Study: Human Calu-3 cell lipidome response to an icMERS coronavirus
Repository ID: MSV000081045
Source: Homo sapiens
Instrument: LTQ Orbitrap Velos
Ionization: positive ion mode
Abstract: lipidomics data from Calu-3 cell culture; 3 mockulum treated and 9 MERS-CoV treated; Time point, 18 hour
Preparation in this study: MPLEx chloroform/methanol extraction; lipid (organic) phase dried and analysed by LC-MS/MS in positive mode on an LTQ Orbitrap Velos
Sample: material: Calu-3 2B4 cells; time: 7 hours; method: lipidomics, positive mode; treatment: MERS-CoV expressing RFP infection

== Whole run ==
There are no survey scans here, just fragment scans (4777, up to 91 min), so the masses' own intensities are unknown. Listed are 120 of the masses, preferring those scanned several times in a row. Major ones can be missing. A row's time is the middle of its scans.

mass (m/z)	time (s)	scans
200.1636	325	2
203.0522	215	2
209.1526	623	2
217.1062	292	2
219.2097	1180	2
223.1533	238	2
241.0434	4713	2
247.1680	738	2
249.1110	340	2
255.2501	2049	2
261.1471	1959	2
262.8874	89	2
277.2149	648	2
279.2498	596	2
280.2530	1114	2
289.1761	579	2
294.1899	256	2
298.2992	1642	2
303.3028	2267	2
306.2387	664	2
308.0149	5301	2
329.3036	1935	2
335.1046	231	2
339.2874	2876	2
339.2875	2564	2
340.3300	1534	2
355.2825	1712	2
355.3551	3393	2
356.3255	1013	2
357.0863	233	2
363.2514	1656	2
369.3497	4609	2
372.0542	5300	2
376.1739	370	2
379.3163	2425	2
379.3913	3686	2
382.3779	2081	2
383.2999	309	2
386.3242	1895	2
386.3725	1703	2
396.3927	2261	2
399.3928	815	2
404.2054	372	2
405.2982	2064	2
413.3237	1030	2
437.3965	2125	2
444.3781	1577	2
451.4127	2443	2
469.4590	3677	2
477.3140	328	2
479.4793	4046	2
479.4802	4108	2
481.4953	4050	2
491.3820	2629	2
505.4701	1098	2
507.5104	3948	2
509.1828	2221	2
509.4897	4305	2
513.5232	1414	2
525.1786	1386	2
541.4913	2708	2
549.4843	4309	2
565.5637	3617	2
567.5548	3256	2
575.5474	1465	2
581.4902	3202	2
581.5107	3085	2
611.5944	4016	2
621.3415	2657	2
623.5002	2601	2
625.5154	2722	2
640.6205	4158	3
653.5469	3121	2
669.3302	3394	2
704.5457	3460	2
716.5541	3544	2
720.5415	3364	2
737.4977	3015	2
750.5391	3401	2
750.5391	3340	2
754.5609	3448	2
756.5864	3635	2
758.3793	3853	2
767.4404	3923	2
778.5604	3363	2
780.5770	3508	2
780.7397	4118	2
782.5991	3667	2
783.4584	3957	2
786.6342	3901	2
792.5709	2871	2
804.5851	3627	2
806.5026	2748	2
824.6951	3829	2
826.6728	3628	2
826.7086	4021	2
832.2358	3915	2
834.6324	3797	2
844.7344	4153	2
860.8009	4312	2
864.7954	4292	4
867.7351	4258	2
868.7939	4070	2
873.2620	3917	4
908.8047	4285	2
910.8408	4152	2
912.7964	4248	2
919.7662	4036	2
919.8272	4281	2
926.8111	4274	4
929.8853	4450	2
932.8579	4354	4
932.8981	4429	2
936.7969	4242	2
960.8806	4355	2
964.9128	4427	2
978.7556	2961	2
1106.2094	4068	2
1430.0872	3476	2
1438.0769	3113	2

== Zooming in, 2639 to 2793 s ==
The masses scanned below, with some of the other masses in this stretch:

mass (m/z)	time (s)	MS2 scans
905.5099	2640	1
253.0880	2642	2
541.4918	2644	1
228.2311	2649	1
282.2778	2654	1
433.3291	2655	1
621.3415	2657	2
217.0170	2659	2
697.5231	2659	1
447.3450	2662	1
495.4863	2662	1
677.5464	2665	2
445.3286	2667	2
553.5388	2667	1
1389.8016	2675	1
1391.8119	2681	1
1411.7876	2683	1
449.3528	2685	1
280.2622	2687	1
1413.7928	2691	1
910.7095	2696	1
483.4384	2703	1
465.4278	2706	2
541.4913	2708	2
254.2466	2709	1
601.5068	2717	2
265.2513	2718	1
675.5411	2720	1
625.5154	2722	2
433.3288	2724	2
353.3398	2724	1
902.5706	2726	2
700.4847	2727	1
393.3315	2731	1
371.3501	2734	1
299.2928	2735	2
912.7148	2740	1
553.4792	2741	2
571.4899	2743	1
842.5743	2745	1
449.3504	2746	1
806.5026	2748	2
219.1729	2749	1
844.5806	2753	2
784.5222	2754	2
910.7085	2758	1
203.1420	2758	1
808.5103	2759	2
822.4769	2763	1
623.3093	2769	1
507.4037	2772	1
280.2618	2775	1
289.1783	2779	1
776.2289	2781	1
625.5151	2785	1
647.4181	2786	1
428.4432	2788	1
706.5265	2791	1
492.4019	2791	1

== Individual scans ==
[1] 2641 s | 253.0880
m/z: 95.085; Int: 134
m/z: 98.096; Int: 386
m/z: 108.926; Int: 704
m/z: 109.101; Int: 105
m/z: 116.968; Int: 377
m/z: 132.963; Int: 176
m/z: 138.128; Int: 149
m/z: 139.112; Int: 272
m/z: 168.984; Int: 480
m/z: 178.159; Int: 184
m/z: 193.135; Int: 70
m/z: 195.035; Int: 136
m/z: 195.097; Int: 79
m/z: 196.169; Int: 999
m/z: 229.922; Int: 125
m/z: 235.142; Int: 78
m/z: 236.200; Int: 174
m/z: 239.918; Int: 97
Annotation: Low-mass fragments fit 139.112 C9H15O+, 109.101 C8H13+, 95.085 C7H11+. No confident formula. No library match.

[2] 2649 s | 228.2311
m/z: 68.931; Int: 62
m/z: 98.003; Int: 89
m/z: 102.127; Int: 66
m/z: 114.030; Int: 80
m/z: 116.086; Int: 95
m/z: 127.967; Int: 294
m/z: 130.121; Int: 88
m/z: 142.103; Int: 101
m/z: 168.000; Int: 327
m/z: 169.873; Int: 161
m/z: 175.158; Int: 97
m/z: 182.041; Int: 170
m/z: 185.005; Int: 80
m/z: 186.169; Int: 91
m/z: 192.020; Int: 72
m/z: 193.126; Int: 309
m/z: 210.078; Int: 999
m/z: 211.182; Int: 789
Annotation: Ion formula probably C14H30NO+. This scan alone may not settle the call. Some main peaks are unassigned, so the spectrum may be mixed.

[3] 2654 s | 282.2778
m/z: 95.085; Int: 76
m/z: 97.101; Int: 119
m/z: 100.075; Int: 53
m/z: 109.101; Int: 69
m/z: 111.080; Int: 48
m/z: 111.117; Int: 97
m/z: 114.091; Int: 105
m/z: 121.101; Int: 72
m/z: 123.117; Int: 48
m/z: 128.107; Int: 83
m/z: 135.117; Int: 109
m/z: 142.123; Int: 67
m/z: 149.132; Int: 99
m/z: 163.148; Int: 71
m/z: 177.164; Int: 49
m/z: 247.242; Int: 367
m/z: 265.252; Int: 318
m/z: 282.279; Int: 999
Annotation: A weak lead: FA 18:1 amide, C18H35NO, [M+H]+. (p = 0.61).
Fragment ions: 282.279 C18H36NO+ precursor; 265.252 C18H33O+ loss of NH3; 247.242 C18H31+ loss of H2O + NH3; 149.132 C11H17+; 142.123 C8H16NO+ loss of C10H20; 135.117 C10H15+; 128.107 C7H14NO+ loss of C11H22; 123.117 C9H15+ loss of C9H21NO; 121.101 C9H13+; 114.091 C6H12NO+ loss of C12H24; 111.117 C8H15+ loss of C10H21NO; 111.080 C7H11O+ loss of C11H25N; 109.101 C8H13+ loss of C10H23NO; 100.075 C5H10NO+ loss of C13H26; 97.101 C7H13+ loss of C11H23NO; 95.085 C7H11+ loss of C11H25NO

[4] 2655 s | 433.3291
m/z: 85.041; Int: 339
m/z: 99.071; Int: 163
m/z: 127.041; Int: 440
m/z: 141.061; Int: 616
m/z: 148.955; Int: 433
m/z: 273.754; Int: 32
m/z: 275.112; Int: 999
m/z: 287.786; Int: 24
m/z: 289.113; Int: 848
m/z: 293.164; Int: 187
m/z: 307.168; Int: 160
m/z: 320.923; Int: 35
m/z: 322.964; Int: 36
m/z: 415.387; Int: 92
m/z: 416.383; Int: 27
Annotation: Ion formula probably C27H45O4+. This scan alone may not settle the call. Some main peaks are unassigned, so the spectrum may be mixed.

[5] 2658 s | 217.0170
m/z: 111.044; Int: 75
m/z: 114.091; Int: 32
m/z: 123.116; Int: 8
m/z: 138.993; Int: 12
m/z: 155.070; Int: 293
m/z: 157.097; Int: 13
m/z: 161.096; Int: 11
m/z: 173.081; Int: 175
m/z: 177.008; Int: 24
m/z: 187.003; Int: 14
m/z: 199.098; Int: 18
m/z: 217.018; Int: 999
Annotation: Low-mass fragments fit 111.044 C6H7O2+. No confident formula. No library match.

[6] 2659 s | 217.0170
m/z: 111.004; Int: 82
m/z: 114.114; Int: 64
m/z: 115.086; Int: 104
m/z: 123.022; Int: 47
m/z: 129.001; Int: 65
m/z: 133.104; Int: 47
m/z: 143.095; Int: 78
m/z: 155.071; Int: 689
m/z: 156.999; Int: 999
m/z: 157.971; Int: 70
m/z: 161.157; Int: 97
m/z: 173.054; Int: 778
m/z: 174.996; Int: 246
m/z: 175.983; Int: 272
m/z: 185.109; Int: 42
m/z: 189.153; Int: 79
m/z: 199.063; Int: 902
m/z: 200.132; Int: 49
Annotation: No confident formula. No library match.

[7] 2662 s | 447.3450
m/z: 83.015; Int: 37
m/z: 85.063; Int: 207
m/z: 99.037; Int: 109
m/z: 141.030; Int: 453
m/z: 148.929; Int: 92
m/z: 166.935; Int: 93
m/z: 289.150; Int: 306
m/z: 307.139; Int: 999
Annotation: Ion formula probably C28H47O4+. This scan alone may not settle the call. Some main peaks are unassigned, so the spectrum may be mixed.

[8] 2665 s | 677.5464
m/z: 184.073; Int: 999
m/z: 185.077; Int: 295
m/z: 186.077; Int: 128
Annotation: Reads as inorganic or metal-containing ion. This scan alone may not settle the call. (p = 0.78)

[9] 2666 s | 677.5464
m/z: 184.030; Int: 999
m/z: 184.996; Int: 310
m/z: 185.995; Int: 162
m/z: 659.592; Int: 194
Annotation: Reads as inorganic or metal-containing ion. This scan alone may not settle the call. (p = 0.78)

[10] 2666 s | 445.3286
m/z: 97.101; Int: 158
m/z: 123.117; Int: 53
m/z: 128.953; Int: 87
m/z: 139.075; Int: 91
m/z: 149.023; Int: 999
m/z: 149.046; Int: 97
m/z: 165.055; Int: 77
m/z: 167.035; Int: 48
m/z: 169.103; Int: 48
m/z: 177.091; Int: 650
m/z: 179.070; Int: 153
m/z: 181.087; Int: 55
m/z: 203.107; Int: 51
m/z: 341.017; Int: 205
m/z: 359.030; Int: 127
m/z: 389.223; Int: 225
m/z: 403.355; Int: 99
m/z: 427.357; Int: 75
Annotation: Ion formula probably C28H45O4+. This scan alone may not settle the call. (p = 0.70).
Fragment ions: 203.107 C13H15O2+; 179.070 C10H11O3+; 177.091 C11H13O2+; 165.055 C9H9O3+; 149.023 C8H5O3+; 139.075 C8H11O2+; 123.117 C9H15+; 97.101 C7H13+

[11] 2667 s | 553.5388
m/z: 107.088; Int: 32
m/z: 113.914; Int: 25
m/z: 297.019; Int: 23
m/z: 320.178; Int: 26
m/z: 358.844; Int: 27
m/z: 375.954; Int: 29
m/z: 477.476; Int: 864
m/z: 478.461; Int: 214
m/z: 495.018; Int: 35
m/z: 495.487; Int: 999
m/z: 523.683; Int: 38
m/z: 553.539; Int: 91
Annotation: Tentative formulas, best first: C33H69N4O2+ 0.37. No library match.

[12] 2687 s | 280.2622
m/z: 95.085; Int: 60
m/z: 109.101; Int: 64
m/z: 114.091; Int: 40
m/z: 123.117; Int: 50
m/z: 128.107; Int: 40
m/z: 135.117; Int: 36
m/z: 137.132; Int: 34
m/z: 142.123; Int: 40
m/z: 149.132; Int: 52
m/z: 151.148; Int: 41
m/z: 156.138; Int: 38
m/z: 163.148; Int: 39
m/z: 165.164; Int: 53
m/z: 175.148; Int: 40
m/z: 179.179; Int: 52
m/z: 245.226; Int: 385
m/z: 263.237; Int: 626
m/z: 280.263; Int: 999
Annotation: The ion is C18H34NO+. (p = 1.00).
Fragment ions: 280.263 C18H34NO+ precursor; 263.237 C18H31O+ loss of NH3; 245.226 C18H29+ loss of H2O + NH3; 179.179 C13H23+ loss of C5H11NO; 165.164 C12H21+ loss of C6H13NO; 163.148 C12H19+ loss of C6H15NO; 156.138 C9H18NO+ loss of C9H16; 151.148 C11H19+ loss of C7H15NO; 149.132 C11H17+ loss of C7H17NO; 142.123 C8H16NO+ loss of C10H18; 137.132 C10H17+ loss of C8H17NO; 135.117 C10H15+ loss of C8H19NO; 128.107 C7H14NO+ loss of C11H20; 123.117 C9H15+ loss of C9H19NO; 114.091 C6H12NO+ loss of C12H22; 109.101 C8H13+ loss of C10H21NO; 95.085 C7H11+ loss of C11H23NO

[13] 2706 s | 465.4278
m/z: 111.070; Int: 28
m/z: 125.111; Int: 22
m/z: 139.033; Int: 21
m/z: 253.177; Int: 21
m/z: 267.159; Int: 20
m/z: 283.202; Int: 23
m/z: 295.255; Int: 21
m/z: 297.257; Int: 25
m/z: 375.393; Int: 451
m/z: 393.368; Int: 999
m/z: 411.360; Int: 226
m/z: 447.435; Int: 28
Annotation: Ion formula probably C30H57O3+. Another ion of the same compound would help confirm this. Some main peaks are unassigned, so the spectrum may be mixed.

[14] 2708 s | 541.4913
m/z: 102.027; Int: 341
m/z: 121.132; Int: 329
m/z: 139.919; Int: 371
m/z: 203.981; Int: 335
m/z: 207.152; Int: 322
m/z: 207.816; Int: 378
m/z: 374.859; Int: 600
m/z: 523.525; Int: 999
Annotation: Ion formula probably C32H65N2O4+. This scan alone may not settle the call.

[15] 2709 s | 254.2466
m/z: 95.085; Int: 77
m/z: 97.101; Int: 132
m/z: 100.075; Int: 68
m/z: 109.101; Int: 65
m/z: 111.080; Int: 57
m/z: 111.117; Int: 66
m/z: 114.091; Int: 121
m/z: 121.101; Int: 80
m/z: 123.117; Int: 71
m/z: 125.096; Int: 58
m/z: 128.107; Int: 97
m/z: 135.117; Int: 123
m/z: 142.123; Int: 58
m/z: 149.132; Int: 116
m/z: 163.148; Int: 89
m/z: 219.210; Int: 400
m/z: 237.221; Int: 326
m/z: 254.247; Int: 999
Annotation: Likely formula C16H31NO ([M+H]+, ion C16H32NO+). (p = 0.91).
Fragment ions: 254.247 C16H32NO+ precursor; 237.221 C16H29O+ loss of NH3; 219.210 C16H27+ loss of H2O + NH3; 142.123 C8H16NO+ loss of C8H16; 135.117 C10H15+; 128.107 C7H14NO+ loss of C9H18; 125.096 C8H13O+ loss of C8H19N; 123.117 C9H15+ loss of C7H17NO; 121.101 C9H13+; 114.091 C6H12NO+ loss of C10H20; 111.117 C8H15+ loss of C8H17NO; 111.080 C7H11O+ loss of C9H21N; 109.101 C8H13+ loss of C8H19NO; 100.075 C5H10NO+ loss of C11H22; 97.101 C7H13+ loss of C9H19NO; 95.085 C7H11+ loss of C9H21NO

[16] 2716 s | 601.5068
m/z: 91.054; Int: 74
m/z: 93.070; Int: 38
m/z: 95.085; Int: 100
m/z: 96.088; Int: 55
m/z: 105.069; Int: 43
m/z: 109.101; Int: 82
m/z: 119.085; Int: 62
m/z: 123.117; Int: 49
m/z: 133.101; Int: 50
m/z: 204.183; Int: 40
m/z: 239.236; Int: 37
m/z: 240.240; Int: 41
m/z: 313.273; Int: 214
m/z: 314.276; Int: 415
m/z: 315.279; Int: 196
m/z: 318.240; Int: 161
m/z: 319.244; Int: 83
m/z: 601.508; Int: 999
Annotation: Ion formula probably C39H67O4+. What was isolated is the M+2 isotope of that ion.

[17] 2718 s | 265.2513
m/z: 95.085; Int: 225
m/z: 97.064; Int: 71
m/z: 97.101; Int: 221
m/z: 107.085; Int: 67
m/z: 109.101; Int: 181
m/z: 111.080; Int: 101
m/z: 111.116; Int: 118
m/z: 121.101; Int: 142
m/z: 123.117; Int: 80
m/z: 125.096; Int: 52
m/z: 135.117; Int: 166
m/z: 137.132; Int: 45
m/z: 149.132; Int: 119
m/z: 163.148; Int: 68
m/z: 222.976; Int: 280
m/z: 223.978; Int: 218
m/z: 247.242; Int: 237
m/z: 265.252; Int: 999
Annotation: The ion is C18H33O+. (p = 1.00). Likely class: Fatty Acyls.
Fragment ions: 265.252 C18H33O+ precursor; 247.242 C18H31+ loss of H2O; 163.148 C12H19+ loss of C6H14O; 149.132 C11H17+ loss of C7H16O; 137.132 C10H17+ loss of C8H16O; 135.117 C10H15+ loss of C8H18O; 125.096 C8H13O+ loss of C10H20; 123.117 C9H15+ loss of C9H18O; 121.101 C9H13+ loss of C9H20O; 111.116 C8H15+ loss of C10H18O; 111.080 C7H11O+ loss of C11H22; 109.101 C8H13+ loss of C10H20O; 107.085 C8H11+ loss of C10H22O; 97.101 C7H13+ loss of C11H20O; 97.064 C6H9O+ loss of C12H24; 95.085 C7H11+ loss of C11H22O

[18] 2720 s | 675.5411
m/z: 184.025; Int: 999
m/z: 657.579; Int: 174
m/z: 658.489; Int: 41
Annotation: Ion formula probably C37H76N2O6P+. (p = 0.65)

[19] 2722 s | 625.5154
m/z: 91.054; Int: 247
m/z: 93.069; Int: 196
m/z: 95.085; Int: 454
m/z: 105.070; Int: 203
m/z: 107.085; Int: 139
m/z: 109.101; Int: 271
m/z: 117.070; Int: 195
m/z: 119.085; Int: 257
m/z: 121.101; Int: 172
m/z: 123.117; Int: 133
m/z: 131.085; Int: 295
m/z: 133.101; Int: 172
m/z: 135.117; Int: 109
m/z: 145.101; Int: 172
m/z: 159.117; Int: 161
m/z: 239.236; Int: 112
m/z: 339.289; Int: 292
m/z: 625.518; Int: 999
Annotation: Likely formula C41H70O5 ([M+H-H2O]+, ion C41H69O4+). (p = 0.98).
Fragment ions: 625.518 C41H69O4+ precursor; 339.289 C21H39O3+; 239.236 C16H31O+; 159.117 C12H15+; 145.101 C11H13+; 135.117 C10H15+; 133.101 C10H13+; 131.085 C10H11+; 123.117 C9H15+; 121.101 C9H13+; 119.085 C9H11+; 117.070 C9H9+; 109.101 C8H13+; 107.085 C8H11+; 105.070 C8H9+; 95.085 C7H11+; 93.069 C7H9+; 91.054 C7H7+

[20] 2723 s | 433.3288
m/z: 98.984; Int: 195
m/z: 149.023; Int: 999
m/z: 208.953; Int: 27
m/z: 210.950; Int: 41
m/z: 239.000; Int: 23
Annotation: Ion formula probably C27H45O4+. (p = 0.58).
Candidates for C27H44O4 [M+H]+, with the chance of each: 16% 2-O-decyl 1-O-nonyl benzene-1,2-dicarboxylate, CCCCCCCCCCOC(=O)c1ccccc1C(=O)OCCCCCCCCC; 84% something else
Fragment ions: 149.023 C8H5O3+

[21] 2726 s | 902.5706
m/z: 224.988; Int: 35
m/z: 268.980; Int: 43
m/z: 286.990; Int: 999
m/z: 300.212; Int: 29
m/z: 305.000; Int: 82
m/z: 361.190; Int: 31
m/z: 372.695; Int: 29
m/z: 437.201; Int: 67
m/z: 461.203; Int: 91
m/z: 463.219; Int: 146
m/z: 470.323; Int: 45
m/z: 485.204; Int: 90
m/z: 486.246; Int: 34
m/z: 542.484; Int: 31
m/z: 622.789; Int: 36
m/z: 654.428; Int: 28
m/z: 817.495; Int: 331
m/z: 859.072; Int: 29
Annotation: Ion formula probably C47H85NO13P+. Another ion of the same compound would help confirm this. (p = 0.65).
Fragment ions: 470.323 C22H49NO7P+

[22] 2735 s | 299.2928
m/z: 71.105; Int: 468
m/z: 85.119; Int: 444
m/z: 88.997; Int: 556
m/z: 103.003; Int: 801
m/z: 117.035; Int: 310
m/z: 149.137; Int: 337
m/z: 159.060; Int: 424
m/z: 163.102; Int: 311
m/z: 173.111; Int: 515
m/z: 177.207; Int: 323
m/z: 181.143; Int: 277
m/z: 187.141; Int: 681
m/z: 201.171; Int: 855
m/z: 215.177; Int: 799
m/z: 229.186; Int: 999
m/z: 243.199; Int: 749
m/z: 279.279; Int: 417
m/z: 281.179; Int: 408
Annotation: Ion formula probably C19H39O2+. Some main peaks are unassigned, so the spectrum may be mixed.

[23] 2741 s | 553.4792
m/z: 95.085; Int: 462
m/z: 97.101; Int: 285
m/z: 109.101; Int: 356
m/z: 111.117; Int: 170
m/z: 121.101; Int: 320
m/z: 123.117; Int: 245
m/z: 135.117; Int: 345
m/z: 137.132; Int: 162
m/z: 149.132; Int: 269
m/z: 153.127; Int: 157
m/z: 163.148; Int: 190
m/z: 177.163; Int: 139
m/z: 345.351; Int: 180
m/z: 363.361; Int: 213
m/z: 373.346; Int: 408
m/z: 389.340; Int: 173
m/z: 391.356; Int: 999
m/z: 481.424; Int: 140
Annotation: Ion formula probably C34H65O5+. (p = 0.60).
Fragment ions: 481.424 C30H57O4+ loss of C4H8O; 391.356 C26H47O2+ loss of C8H18O3; 363.361 C25H47O+ loss of C9H18O4; 345.351 C25H45+; 177.163 C13H21+; 163.148 C12H19+; 153.127 C10H17O+; 149.132 C11H17+; 137.132 C10H17+; 135.117 C10H15+; 123.117 C9H15+; 121.101 C9H13+; 111.117 C8H15+; 109.101 C8H13+; 97.101 C7H13+; 95.085 C7H11+

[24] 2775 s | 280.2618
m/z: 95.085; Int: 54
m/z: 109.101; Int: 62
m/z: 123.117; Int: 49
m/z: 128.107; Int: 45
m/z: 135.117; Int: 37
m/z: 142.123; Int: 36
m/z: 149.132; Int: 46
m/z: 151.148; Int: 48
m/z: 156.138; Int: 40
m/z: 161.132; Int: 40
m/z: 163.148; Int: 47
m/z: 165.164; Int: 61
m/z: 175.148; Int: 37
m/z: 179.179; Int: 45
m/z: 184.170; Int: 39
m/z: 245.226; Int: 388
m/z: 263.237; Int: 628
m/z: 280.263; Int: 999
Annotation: The ion is C18H34NO+. (p = 1.00).
Fragment ions: 280.263 C18H34NO+ precursor; 263.237 C18H31O+ loss of NH3; 245.226 C18H29+ loss of H2O + NH3; 184.170 C11H22NO+ loss of C7H12; 179.179 C13H23+ loss of C5H11NO; 165.164 C12H21+ loss of C6H13NO; 163.148 C12H19+ loss of C6H15NO; 156.138 C9H18NO+ loss of C9H16; 151.148 C11H19+ loss of C7H15NO; 149.132 C11H17+ loss of C7H17NO; 142.123 C8H16NO+ loss of C10H18; 135.117 C10H15+ loss of C8H19NO; 128.107 C7H14NO+ loss of C11H20; 123.117 C9H15+ loss of C9H19NO; 109.101 C8H13+ loss of C10H21NO; 95.085 C7H11+ loss of C11H23NO

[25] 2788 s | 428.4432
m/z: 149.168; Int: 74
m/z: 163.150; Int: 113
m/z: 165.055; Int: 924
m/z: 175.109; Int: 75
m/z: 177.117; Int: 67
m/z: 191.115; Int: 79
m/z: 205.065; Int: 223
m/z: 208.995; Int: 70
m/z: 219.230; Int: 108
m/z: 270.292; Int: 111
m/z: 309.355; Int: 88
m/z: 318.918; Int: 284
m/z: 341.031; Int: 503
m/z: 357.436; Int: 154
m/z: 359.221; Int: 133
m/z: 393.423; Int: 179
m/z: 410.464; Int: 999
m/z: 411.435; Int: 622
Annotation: The ion is C27H58NO2+. This scan alone may not settle the call.

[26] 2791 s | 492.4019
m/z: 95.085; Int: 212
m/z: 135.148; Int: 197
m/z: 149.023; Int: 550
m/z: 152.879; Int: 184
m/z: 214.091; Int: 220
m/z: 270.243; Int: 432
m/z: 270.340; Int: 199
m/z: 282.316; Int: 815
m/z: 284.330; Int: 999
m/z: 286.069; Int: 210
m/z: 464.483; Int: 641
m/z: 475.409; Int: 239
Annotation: Ion formula probably C30H54NO4+. (p = 0.55).
Fragment ions: 284.330 C19H42N+; 282.316 C19H40N+; 270.243 C16H32NO2+; 149.023 C8H5O3+; 95.085 C7H11+

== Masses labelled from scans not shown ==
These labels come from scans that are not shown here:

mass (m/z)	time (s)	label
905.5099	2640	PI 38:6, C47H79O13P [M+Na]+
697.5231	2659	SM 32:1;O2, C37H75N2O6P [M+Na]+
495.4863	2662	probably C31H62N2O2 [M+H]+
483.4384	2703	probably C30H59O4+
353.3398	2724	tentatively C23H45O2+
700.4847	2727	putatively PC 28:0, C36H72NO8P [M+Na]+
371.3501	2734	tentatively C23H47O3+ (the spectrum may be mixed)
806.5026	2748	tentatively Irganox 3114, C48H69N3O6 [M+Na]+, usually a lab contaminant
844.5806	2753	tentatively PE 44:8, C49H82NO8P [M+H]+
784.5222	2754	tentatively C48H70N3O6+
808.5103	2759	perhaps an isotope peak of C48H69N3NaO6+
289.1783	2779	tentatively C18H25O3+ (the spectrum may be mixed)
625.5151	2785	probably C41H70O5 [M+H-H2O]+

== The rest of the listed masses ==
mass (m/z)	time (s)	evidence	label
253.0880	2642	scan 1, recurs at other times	unknown (perhaps background, or a peak's tail)
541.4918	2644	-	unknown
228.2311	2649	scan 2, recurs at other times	tentatively C14H30NO+ (the spectrum may be mixed) (perhaps background, or a peak's tail)
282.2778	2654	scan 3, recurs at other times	tentatively FA 18:1 amide, C18H35NO [M+H]+, usually a lab contaminant (perhaps background, or a peak's tail)
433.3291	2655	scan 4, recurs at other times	tentatively C27H45O4+ (the spectrum may be mixed) (perhaps background, or a peak's tail)
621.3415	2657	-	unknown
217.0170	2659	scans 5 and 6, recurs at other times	unknown (perhaps background, or a peak's tail)
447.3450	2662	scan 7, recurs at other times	tentatively C28H47O4+ (the spectrum may be mixed) (perhaps background, or a peak's tail)
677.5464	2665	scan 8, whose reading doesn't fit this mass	unknown
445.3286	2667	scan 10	tentatively C28H45O4+
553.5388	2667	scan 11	unknown
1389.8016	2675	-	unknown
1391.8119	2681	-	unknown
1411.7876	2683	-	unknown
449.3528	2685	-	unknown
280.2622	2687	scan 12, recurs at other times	C18H34NO+ (perhaps background, or a peak's tail)
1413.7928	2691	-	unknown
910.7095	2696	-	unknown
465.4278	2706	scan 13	tentatively C30H57O3+ (the spectrum may be mixed)
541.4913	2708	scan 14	tentatively C32H65N2O4+
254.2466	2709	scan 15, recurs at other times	probably C16H31NO [M+H]+ (perhaps background, or a peak's tail)
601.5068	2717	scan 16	perhaps an isotope peak of C39H67O4+
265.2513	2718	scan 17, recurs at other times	C18H33O+ (perhaps background, or a peak's tail)
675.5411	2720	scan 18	tentatively C37H76N2O6P+
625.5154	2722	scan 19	probably C41H70O5 [M+H-H2O]+
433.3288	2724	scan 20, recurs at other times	tentatively C27H45O4+ (perhaps background, or a peak's tail)
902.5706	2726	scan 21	tentatively C47H85NO13P+
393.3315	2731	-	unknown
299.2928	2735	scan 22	tentatively C19H39O2+ (the spectrum may be mixed)
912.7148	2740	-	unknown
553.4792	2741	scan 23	tentatively C34H65O5+
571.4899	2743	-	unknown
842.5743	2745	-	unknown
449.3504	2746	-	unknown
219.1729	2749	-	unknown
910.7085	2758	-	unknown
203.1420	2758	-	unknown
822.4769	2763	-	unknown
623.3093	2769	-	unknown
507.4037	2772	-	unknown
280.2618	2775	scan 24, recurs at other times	C18H34NO+ (perhaps background, or a peak's tail)
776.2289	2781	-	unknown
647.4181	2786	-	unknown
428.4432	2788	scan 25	probably C27H58NO2+
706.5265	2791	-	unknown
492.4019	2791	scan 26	tentatively C30H54NO4+